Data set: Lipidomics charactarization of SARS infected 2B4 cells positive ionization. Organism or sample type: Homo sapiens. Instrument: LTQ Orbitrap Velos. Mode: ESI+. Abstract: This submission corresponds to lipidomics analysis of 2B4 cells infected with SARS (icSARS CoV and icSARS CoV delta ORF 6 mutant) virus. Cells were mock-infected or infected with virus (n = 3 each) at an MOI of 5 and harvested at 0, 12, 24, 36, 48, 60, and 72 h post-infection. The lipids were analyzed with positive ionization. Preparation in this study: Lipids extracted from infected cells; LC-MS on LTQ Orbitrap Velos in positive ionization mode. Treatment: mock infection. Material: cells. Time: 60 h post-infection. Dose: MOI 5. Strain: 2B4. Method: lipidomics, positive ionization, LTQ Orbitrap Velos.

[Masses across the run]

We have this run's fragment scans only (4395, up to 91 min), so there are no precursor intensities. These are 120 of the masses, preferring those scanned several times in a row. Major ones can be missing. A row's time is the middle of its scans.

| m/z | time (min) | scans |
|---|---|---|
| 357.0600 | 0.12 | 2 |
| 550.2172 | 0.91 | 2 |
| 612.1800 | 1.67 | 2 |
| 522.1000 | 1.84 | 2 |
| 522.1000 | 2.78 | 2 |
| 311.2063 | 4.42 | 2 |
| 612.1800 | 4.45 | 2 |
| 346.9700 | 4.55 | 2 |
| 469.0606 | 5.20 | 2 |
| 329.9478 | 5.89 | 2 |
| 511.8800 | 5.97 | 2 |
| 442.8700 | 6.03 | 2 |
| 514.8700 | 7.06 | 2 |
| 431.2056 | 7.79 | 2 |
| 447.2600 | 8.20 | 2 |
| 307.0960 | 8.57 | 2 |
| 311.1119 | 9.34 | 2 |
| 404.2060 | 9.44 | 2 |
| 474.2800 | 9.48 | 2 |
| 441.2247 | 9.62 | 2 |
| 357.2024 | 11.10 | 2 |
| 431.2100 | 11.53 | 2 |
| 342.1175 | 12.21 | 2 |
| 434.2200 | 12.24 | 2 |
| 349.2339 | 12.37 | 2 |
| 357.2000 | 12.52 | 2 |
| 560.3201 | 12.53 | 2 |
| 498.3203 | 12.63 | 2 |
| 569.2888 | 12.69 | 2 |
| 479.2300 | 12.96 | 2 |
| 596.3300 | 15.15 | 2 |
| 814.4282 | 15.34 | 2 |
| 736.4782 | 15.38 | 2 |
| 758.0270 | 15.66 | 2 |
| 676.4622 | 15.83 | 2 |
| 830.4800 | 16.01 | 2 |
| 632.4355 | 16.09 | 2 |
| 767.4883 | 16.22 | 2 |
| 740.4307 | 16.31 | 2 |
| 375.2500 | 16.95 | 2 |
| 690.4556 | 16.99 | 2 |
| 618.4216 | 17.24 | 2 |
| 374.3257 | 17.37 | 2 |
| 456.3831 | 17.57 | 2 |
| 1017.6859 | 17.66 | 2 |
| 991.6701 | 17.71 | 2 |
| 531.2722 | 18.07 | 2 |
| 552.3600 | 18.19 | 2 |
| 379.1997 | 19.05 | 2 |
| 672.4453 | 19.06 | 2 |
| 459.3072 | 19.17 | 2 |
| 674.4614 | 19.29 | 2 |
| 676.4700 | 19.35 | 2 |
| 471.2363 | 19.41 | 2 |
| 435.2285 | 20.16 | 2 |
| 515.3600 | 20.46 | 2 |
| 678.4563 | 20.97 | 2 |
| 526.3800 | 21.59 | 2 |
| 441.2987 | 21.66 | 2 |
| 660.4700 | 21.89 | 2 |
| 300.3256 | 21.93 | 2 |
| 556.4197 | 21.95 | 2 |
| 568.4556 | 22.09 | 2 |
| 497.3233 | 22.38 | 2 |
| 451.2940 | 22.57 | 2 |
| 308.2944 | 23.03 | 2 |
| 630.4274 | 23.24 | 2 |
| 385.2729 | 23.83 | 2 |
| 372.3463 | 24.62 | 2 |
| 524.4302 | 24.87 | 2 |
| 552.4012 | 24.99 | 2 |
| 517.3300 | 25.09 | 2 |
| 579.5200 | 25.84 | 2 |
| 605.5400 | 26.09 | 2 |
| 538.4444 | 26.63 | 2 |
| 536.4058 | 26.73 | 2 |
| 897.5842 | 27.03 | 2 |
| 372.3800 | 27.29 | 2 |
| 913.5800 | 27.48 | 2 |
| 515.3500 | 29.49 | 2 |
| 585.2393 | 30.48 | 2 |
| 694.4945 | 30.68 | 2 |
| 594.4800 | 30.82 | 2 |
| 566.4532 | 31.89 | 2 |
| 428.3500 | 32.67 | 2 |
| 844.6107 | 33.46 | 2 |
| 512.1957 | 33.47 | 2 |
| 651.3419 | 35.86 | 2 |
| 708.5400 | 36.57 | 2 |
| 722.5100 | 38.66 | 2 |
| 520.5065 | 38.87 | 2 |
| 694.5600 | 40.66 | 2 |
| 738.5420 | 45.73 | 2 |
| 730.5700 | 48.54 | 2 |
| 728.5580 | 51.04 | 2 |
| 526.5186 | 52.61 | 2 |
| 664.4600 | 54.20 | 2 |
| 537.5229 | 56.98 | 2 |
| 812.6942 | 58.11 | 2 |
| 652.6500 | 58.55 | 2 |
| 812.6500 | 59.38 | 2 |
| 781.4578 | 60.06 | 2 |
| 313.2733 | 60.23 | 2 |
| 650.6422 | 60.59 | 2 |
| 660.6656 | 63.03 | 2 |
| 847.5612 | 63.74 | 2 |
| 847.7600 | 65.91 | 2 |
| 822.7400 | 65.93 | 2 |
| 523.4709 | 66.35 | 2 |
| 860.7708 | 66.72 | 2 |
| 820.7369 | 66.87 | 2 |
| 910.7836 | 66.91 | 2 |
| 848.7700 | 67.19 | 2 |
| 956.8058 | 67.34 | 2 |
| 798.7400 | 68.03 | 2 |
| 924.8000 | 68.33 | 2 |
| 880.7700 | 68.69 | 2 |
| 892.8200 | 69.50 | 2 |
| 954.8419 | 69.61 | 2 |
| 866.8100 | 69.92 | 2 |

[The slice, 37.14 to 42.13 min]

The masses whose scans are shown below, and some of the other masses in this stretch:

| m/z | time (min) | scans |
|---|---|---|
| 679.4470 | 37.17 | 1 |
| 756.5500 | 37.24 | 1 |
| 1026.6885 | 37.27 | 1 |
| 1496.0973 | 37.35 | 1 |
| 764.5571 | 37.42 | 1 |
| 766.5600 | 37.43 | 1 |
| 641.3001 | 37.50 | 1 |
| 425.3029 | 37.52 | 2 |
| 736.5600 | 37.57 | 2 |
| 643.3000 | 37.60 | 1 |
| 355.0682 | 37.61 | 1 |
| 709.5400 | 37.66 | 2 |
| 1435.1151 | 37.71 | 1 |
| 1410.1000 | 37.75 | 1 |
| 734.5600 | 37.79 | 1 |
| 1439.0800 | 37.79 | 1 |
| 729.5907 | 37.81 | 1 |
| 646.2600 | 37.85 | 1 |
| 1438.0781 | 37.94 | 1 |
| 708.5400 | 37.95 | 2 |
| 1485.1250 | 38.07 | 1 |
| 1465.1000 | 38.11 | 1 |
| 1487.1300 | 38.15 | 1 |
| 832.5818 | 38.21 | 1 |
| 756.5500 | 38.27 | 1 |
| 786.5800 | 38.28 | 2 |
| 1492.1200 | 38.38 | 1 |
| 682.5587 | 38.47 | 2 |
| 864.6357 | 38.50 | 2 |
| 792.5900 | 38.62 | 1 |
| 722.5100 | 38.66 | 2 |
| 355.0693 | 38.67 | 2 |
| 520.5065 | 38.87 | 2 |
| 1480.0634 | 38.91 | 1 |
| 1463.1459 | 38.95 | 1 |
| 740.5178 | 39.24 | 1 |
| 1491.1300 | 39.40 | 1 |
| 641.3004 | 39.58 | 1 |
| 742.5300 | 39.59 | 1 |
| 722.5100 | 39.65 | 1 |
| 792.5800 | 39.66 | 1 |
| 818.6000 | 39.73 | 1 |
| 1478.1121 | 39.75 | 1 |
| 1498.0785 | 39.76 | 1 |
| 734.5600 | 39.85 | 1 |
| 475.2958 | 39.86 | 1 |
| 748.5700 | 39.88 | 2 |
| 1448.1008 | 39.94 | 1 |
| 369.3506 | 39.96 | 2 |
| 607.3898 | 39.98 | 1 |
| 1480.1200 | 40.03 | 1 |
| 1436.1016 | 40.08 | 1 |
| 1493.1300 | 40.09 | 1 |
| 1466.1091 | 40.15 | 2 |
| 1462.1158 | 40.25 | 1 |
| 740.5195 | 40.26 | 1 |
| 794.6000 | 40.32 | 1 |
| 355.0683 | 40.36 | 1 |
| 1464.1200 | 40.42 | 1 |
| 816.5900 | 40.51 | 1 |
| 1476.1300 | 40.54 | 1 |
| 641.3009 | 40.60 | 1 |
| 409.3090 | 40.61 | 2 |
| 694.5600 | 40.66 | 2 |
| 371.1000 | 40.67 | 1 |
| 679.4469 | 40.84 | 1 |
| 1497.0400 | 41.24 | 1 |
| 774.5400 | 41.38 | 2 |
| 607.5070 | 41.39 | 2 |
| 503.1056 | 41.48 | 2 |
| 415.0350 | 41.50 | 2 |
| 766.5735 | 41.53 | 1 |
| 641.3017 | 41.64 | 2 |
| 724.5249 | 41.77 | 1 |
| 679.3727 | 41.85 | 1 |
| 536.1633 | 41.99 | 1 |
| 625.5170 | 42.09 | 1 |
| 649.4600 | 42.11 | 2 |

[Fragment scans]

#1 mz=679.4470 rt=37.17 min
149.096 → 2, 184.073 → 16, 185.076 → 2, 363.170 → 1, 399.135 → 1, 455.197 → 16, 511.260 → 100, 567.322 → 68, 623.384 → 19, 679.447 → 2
Losses from the precursor: C4H8 to 623.384. Assigned ions: 623.384 C38H56O5P+, 567.322 C34H48O5P+, 511.260 C30H40O5P+, 455.197 C26H32O5P+. Likely formula C42H63O5P ([M+H]+, ion C42H64O5P+). Estimated probability 0.81. Likely class: Organic phosphoric acids and derivatives.

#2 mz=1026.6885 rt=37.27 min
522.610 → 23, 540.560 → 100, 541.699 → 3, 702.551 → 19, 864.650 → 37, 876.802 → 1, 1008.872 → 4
Tentative composition C52H100NO18+. A better scan would help confirm this. Much of the strong signal is not assigned to this ion.

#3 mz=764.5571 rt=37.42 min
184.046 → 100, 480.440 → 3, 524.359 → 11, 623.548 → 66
Tentative composition C44H79NO7P+.

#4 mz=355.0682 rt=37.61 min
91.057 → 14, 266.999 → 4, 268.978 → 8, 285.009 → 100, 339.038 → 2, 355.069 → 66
Likely siloxane background ion. Estimated probability 0.95.

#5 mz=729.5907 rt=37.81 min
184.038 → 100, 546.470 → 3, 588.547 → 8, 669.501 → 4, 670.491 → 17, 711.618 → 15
Likely formula C41H81N2O6P ([M+H]+, ion C41H82N2O6P+). A better scan would help confirm this. Estimated probability 0.78.

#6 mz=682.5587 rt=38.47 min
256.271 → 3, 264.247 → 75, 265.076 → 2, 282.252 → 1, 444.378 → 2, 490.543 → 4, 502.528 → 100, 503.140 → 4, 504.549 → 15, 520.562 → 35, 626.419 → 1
Likely inorganic or metal-containing ion. Estimated probability 0.80.

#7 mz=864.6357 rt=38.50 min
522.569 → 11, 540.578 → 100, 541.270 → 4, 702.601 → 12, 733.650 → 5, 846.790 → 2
The ion is C46H90NO13+. A better scan would help confirm this.

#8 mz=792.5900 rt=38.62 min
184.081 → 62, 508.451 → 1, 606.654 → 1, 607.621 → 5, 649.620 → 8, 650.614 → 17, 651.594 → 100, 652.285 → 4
A weak lead: PC 38:4, C46H84NO8P, [M+H-H2O]+. A better scan would help confirm this. Estimated probability 0.67.

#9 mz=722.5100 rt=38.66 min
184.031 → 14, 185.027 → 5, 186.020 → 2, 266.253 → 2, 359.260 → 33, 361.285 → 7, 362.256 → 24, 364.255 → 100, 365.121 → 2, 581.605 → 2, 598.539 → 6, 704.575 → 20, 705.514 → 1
Likely formula C41H72NO7P ([M+H]+, ion C41H73NO7P+).

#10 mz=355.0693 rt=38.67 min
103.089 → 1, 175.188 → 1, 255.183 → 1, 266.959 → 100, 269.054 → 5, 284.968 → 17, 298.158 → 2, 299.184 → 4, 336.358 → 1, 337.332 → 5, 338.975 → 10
Likely siloxane background ion. A better scan would help confirm this. Estimated probability 0.93.

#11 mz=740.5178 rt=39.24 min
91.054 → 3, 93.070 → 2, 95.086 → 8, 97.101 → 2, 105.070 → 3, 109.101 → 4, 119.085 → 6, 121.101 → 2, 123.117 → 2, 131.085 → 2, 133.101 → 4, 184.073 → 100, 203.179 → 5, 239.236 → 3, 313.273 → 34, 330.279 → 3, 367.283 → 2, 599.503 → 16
Fragments: 599.503 C39H67O4+, 313.273 C19H37O3+, 184.073 C5H15NO4P+, 95.086 C7H11+. The ion is C41H75NO8P+. Estimated probability 1.00. Likely class: Glycerophospholipids.

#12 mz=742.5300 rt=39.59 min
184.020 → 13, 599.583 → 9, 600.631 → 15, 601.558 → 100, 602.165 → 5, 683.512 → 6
Tentative composition C39H78NNaO8P+. A better scan would help confirm this. Estimated probability 0.71.

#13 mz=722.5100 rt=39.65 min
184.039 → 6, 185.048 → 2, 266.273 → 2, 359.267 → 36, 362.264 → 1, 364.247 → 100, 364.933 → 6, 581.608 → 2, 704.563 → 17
Fragment formulas: 364.247 C21H34NO4+, 184.039 C11H6NO2+. Tentative composition C41H73NO7P+. Estimated probability 0.64.

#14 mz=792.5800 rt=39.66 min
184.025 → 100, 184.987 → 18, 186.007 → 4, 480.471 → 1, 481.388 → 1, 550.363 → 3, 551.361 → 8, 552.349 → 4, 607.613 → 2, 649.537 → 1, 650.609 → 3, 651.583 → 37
Tentative composition C46H81NO7P+. The selected precursor is its M+2 isotope peak.

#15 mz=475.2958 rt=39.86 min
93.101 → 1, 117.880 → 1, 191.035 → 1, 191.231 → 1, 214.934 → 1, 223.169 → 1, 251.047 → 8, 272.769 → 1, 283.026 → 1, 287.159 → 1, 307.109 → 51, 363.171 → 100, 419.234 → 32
Likely formula C28H43O4P ([M+H]+, ion C28H44O4P+). Estimated probability 0.99.
Chance of each structure for C28H43O4P [M+H]+:
  bis(2,4-ditert-butylphenyl) hydrogen phosphate, CC(C)(C)c1ccc(OP(=O)(O)Oc2ccc(C(C)(C)C)cc2C(C)(C)C)c(C(C)(C)C)c1 (36%)
  not listed (64%)

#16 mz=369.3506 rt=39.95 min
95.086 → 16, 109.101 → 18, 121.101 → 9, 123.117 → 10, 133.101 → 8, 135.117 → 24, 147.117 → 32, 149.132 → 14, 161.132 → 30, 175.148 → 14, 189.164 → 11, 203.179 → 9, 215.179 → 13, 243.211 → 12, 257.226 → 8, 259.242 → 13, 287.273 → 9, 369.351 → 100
Fragment formulas: 161.132 C12H17+, 147.117 C11H15+, 135.117 C10H15+. The ion is C27H45+. Estimated probability 1.00. Likely class: Steroids and steroid derivatives.

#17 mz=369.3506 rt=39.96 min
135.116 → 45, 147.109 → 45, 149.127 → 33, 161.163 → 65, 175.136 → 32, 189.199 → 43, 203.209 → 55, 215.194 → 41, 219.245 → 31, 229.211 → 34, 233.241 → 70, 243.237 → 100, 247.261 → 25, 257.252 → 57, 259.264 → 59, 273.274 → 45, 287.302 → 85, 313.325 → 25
The ion is C27H45+. A better scan would help confirm this. Much of the strong signal is not assigned to this ion.

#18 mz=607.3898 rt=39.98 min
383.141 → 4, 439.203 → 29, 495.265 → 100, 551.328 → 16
Losses from the precursor: C4H8 to 551.328. Peaks explained: 551.328 C34H48O4P+, 495.265 C30H40O4P+, 439.203 C26H32O4P+. Likely formula C38H55O4P ([M+H]+, ion C38H56O4P+). Estimated probability 0.88. Likely class: Organic phosphoric acids and derivatives.
Chance of each structure for C38H55O4P [M+H]+:
  CC(C)(C)c1ccc(OP(=O)(Oc2ccc(C(C)(C)C)cc2C(C)(C)C)Oc2ccc(C(C)(C)C)cc2C(C)(C)C)cc1 (in silico) (16%)
  (2-tert-butylphenyl) bis(2,4-ditert-butylphenyl) phosphate, CC(C)(C)c1ccc(OP(=O)(Oc2ccccc2C(C)(C)C)Oc2ccc(C(C)(C)C)cc2C(C)(C)C)c(C(C)(C)C)c1 (4%)
  not listed (80%)

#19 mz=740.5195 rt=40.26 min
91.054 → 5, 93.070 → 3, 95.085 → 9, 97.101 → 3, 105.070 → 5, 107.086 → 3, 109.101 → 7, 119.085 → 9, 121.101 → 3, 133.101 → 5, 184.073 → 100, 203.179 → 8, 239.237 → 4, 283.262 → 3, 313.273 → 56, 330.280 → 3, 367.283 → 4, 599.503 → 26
Assigned product ions: 599.503 C39H67O4+, 313.273 C19H37O3+, 184.073 C5H15NO4P+. The ion is C41H75NO8P+. Estimated probability 1.00. Likely class: Glycerophospholipids.

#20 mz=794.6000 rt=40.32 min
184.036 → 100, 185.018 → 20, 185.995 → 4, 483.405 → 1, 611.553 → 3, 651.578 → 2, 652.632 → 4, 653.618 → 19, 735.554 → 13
Tentative composition C46H85NO7P+.

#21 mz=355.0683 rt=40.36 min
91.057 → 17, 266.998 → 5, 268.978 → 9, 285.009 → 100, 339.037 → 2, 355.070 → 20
Likely siloxane background ion. Estimated probability 0.95.

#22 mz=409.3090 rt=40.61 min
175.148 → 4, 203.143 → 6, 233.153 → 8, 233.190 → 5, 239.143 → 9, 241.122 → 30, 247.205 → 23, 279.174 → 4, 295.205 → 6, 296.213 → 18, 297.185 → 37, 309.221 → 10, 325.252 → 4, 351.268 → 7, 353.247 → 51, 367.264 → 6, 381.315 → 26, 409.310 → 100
Assigned ions: 353.247 C24H33O2+, 297.185 C20H25O2+, 241.122 C16H17O2+. Likely formula C28H40O2 ([M+H]+, ion C28H41O2+). Estimated probability 0.78.
Chance of each structure for C28H40O2 [M+H]+:
  CC(C)(C)C1=CC(=C2C=C(C(C)(C)C)C(=O)C(C(C)(C)C)=C2)C=C(C(C)(C)C)C1=O (32%)
  CCCCC1=CC(=C2C=C(CCCC)C(=O)C(CCCC)=C2)C=C(CCCC)C1=O (7%)
  CCC(C)C1=CC(=C2C=C(C(C)CC)C(=O)C(C(C)CC)=C2)C=C(C(C)CC)C1=O (6%)
  CC(C)(C)C1=CC(=C2C=C(C(C)(C)C)C(=O)C(C(C)(C)C)=C2)C(=O)C(C(C)(C)C)=C1 (3%)
  not listed (52%)

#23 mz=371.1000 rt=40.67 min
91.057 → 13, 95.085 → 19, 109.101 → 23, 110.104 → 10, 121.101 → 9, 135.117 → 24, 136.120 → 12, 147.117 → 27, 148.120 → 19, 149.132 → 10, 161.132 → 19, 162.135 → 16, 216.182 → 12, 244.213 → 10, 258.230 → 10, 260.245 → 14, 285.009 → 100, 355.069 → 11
Likely siloxane background ion. Estimated probability 0.95.

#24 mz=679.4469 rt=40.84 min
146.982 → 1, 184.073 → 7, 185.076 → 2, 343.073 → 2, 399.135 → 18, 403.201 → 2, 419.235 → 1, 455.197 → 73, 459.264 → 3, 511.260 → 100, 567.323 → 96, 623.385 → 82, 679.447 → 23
Losses from the precursor: C4H8 to 623.385. Fragment formulas: 623.385 C38H56O5P+, 567.323 C34H48O5P+, 511.260 C30H40O5P+, 455.197 C26H32O5P+. Likely formula C42H63O5P ([M+H]+, ion C42H64O5P+). Estimated probability 0.81. Likely class: Organic phosphoric acids and derivatives.

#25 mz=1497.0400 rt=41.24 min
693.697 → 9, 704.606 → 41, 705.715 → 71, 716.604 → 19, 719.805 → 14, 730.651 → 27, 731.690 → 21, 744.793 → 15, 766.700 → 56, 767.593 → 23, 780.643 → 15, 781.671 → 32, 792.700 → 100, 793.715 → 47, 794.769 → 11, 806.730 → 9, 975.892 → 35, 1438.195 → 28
Tentative composition C83H152NO17P2+. A better scan would help confirm this. Much of the strong signal is not assigned to this ion.

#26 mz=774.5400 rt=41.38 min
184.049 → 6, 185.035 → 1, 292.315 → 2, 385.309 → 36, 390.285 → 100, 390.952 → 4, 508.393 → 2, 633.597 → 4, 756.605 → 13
Tentative composition C45H77NO7P+. A better scan would help confirm this.

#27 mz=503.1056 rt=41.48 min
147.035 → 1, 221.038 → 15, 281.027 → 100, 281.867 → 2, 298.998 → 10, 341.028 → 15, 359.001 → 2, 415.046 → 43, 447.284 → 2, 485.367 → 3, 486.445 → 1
Likely siloxane background ion. A better scan would help confirm this. Estimated probability 0.93.

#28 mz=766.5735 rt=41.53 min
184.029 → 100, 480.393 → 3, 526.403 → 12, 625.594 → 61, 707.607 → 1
Tentative composition C44H81NO7P+. A better scan would help confirm this. Estimated probability 0.77.

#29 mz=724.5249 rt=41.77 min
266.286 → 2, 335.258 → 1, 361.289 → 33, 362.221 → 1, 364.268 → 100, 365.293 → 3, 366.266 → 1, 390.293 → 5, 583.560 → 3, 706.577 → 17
Tentative composition C41H75NO7P+. A better scan would help confirm this.

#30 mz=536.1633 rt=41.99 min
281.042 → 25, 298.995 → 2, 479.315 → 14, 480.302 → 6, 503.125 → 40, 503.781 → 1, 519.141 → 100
Likely siloxane background ion. A better scan would help confirm this. Estimated probability 0.93.

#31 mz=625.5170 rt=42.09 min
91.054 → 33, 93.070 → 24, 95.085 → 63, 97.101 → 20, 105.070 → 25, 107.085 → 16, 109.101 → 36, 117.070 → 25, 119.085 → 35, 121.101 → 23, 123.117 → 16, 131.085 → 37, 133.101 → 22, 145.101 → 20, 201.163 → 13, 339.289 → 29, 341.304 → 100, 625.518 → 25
Assigned ions: 341.304 C21H41O3+, 95.085 C7H11+. Tentative composition C41H69O4+.

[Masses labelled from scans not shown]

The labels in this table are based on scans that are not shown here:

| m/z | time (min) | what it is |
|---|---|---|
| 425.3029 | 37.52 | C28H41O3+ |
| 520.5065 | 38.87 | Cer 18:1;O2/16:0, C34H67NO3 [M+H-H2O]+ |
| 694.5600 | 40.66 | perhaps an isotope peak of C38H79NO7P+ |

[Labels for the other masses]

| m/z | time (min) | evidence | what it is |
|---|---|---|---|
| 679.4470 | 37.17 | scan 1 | probably C42H63O5P [M+H]+ |
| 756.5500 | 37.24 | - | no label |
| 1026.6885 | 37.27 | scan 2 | tentatively C52H100NO18+ (the spectrum may be mixed) |
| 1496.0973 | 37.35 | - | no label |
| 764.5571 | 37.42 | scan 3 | tentatively C44H79NO7P+ |
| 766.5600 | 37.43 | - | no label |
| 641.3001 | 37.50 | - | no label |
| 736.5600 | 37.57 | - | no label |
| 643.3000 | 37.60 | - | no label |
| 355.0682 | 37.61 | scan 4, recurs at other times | probably a siloxane background ion (perhaps background, or a peak's tail) |
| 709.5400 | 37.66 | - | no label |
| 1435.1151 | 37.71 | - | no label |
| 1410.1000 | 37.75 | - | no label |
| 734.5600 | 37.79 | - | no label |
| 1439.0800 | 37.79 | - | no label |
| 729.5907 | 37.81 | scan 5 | probably C41H81N2O6P [M+H]+ |
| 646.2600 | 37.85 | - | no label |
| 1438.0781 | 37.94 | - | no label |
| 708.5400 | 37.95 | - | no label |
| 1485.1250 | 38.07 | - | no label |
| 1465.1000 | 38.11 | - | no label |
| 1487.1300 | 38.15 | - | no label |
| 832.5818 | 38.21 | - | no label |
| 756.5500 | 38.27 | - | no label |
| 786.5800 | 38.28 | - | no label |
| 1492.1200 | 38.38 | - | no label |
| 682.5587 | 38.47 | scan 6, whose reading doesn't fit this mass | no label |
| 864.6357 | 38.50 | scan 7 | probably C46H90NO13+ |
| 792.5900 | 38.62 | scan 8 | tentatively PC 38:4, C46H84NO8P [M+H-H2O]+ |
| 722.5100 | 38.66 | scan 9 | probably C41H72NO7P [M+H]+ |
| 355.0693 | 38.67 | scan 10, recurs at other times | probably a siloxane background ion (perhaps background, or a peak's tail) |
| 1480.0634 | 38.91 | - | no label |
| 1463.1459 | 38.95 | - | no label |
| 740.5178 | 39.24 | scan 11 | C41H75NO8P+ |
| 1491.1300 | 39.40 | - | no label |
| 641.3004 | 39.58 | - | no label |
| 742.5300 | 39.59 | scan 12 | tentatively C39H78NNaO8P+ |
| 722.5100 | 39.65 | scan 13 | tentatively C41H73NO7P+ |
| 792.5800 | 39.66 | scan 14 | perhaps an isotope peak of C46H81NO7P+ |
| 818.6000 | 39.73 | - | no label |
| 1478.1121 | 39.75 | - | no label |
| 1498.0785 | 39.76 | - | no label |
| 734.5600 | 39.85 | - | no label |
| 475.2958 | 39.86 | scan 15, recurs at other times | probably C28H43O4P [M+H]+ (perhaps background, or a peak's tail) |
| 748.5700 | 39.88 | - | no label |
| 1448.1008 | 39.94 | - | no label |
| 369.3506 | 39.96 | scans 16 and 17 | C27H45+ |
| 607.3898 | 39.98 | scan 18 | probably C38H55O4P [M+H]+ |
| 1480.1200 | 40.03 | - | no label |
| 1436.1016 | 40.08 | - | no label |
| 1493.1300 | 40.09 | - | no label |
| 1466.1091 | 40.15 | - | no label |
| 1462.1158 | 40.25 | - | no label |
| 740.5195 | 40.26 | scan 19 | C41H75NO8P+ |
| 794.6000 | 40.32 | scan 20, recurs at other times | tentatively C46H85NO7P+ (perhaps background, or a peak's tail) |
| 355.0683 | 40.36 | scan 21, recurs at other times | probably a siloxane background ion (perhaps background, or a peak's tail) |
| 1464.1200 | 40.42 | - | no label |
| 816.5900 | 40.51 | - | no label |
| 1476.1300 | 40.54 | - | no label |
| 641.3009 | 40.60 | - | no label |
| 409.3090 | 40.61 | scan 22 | probably C28H40O2 [M+H]+ |
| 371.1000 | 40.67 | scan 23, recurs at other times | probably a siloxane background ion (perhaps background, or a peak's tail) |
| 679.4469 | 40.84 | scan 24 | probably C42H63O5P [M+H]+ |
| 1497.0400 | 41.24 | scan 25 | tentatively C83H152NO17P2+ (the spectrum may be mixed) |
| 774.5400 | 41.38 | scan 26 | tentatively C45H77NO7P+ |
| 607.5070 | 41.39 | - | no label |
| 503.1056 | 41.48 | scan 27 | probably a siloxane background ion |
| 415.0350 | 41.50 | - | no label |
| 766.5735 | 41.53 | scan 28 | tentatively C44H81NO7P+ |
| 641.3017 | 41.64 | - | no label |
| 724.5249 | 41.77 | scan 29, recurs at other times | tentatively C41H75NO7P+ (perhaps background, or a peak's tail) |
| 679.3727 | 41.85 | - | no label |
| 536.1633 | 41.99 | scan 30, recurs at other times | probably a siloxane background ion (perhaps background, or a peak's tail) |
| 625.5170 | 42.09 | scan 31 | tentatively C41H69O4+ |
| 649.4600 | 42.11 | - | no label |